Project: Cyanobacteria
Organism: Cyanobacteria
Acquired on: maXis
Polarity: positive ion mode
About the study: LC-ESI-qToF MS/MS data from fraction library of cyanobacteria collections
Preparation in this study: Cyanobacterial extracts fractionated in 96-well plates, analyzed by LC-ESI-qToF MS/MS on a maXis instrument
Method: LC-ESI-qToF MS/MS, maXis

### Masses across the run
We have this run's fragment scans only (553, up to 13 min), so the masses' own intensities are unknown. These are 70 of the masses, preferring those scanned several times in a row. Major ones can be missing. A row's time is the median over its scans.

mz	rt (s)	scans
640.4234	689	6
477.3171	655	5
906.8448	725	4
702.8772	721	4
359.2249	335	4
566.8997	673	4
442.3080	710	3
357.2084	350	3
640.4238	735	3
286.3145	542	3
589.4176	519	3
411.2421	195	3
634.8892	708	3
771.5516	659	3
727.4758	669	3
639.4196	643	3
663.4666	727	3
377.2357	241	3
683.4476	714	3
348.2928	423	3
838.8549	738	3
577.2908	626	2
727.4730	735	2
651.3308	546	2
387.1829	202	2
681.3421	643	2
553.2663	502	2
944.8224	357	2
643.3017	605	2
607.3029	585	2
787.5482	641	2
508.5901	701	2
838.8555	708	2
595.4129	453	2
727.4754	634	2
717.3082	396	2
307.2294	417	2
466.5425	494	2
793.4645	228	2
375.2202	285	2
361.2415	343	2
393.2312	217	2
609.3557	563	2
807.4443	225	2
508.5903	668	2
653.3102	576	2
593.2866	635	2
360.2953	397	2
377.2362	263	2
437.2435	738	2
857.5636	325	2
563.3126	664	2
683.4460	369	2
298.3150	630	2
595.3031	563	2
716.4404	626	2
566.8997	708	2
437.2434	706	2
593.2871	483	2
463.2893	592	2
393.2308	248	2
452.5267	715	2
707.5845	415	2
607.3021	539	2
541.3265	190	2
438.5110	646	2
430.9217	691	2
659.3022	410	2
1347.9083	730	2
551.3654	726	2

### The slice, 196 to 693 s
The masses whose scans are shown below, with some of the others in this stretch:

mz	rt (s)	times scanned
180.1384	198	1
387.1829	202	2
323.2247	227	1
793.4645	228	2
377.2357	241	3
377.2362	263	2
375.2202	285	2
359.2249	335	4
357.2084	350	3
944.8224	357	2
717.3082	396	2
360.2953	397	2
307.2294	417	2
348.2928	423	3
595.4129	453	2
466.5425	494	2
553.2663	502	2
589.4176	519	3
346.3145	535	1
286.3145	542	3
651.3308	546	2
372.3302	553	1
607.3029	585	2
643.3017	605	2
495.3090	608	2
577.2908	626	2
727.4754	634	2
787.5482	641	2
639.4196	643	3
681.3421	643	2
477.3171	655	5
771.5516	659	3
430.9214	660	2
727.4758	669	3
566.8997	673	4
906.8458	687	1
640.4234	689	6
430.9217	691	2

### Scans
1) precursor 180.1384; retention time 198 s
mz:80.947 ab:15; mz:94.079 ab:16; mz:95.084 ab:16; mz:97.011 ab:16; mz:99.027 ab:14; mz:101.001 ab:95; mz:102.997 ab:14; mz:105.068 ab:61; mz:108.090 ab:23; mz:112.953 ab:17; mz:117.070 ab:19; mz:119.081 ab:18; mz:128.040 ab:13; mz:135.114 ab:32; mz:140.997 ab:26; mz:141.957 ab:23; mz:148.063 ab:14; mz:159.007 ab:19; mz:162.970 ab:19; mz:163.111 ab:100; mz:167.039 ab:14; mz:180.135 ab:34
Best ion formula, uncertain: C11H18NO+. Much of the strong signal is not assigned to this ion.

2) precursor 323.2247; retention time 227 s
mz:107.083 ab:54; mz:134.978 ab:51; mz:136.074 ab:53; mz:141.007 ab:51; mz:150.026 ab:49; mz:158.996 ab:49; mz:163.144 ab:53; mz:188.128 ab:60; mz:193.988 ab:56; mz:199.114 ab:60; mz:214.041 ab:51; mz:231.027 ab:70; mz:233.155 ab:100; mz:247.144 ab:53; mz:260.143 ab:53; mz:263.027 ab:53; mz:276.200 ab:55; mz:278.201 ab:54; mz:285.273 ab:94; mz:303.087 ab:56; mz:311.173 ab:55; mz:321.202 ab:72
Best ion formula, uncertain: C19H31O4+. This scan alone may not settle the call.

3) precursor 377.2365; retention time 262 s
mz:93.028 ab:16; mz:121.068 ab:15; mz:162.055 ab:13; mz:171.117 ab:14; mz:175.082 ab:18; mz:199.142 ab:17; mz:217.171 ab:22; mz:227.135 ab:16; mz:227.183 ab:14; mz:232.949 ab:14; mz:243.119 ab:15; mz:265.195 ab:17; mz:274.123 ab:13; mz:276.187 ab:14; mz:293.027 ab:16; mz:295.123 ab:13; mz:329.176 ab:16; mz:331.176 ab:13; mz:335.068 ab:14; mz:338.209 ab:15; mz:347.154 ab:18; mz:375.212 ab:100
Best ion formula, uncertain: C22H33O5+. Another ion of the same compound would help confirm this.

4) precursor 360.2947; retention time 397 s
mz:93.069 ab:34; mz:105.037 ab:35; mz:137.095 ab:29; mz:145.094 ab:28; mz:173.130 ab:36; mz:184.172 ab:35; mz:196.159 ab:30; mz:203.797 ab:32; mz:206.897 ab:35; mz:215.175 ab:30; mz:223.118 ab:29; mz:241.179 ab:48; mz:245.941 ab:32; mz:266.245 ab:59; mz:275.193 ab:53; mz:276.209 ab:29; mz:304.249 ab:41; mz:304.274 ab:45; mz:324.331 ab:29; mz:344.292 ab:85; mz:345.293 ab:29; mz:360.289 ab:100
Best ion formula, uncertain: C20H42NO2S+. This scan alone may not settle the call. Much of the strong signal is not assigned to this ion.

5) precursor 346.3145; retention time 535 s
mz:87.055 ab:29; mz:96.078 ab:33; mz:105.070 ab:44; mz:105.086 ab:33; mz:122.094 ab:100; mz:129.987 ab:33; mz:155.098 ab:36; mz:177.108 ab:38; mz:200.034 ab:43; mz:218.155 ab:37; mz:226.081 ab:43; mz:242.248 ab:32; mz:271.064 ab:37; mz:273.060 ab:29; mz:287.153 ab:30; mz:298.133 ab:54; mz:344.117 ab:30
Best ion formula, uncertain: C23H40NO+. This scan alone may not settle the call.

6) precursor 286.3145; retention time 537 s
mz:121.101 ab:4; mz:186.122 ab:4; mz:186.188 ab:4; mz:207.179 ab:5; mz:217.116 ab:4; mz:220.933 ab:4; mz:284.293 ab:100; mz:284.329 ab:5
Best ion formula, uncertain: C18H40NO+.

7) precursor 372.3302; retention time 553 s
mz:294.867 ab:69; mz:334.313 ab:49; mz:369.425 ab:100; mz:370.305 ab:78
Best ion formula, uncertain: C25H42NO+. This scan alone may not settle the call.

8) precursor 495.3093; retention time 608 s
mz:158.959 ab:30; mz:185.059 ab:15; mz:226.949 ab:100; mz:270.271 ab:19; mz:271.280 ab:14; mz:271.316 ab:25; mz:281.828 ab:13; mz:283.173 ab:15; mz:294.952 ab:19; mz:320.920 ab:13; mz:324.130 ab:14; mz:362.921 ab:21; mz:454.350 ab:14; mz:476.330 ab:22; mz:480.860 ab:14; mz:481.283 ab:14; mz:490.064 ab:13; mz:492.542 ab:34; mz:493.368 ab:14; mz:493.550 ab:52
Best ion formula, uncertain: C29H44NaO5+. Another ion of the same compound would help confirm this.

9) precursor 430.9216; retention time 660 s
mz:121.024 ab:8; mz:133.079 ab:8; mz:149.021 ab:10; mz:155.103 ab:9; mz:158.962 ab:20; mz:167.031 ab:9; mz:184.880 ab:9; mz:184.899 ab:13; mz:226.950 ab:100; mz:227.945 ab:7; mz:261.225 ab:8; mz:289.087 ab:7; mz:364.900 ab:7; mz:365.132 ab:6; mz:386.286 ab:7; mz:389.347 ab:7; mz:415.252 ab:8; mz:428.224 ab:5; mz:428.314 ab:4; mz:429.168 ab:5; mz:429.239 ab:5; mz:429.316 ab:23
Likely inorganic or metal-containing ion. This scan alone may not settle the call.

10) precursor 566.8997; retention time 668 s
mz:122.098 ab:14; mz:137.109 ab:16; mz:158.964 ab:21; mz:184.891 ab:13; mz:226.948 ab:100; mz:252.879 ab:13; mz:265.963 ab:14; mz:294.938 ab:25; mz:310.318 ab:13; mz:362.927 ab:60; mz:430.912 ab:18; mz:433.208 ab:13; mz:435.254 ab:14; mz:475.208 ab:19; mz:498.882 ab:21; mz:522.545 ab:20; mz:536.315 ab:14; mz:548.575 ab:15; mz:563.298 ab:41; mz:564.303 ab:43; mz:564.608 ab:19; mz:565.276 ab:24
Likely inorganic or metal-containing ion. This scan alone may not settle the call.

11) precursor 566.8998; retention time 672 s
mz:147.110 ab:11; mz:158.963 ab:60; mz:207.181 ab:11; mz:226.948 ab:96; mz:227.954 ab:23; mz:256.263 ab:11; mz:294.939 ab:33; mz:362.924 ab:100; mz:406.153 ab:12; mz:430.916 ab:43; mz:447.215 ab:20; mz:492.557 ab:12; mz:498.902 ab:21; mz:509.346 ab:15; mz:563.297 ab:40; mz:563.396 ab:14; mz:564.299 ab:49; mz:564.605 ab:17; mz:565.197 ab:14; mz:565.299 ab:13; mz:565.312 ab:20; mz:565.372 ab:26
Likely inorganic or metal-containing ion. This scan alone may not settle the call.

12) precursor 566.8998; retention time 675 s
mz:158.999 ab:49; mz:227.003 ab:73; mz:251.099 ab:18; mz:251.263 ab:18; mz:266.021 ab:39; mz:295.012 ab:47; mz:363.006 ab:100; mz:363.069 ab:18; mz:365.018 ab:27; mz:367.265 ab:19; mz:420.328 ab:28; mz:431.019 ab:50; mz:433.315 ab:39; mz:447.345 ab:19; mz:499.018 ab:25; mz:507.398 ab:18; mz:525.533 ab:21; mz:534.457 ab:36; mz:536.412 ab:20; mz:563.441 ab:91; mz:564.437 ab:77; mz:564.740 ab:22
Likely inorganic or metal-containing ion. This scan alone may not settle the call.

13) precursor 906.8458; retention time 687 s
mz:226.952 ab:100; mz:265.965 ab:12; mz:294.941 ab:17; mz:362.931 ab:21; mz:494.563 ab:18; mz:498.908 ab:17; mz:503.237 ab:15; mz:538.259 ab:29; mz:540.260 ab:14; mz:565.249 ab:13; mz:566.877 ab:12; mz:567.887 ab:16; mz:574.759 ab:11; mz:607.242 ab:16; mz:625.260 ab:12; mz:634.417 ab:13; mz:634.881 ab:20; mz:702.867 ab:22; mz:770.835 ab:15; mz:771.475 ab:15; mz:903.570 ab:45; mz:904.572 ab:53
Best ion formula, uncertain: C57H112NO6+. This scan alone may not settle the call. Much of the strong signal is not assigned to this ion.

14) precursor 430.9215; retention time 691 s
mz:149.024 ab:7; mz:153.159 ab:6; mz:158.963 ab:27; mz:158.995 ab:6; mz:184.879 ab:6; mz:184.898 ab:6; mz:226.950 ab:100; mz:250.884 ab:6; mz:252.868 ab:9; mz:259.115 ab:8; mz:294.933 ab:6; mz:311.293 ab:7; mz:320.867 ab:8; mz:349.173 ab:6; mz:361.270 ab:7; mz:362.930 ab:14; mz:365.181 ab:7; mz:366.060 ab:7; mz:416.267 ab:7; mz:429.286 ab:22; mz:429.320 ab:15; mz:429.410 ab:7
Likely inorganic or metal-containing ion. This scan alone may not settle the call.

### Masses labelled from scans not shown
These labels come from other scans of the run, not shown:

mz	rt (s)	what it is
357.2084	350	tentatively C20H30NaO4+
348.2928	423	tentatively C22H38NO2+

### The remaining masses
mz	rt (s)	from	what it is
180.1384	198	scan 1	tentatively C11H18NO+ (the spectrum may be mixed)
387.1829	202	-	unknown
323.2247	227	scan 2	tentatively C19H31O4+
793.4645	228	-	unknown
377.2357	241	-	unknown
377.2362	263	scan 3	tentatively C22H33O5+
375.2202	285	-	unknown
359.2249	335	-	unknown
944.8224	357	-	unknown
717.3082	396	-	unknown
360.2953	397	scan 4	tentatively C20H42NO2S+ (the spectrum may be mixed)
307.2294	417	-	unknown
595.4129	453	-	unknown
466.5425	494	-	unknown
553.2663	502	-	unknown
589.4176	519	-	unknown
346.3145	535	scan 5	tentatively C23H40NO+
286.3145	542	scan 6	tentatively C18H40NO+
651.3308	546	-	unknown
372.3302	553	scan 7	tentatively C25H42NO+
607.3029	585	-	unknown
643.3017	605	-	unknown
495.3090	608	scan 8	tentatively C29H44NaO5+
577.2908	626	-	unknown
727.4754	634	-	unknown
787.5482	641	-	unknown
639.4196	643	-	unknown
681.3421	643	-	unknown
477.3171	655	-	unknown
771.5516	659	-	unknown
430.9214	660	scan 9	probably an inorganic or metal-containing ion
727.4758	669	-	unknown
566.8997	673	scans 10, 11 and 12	probably an inorganic or metal-containing ion
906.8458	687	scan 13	tentatively C57H112NO6+ (the spectrum may be mixed)
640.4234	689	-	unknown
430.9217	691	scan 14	probably an inorganic or metal-containing ion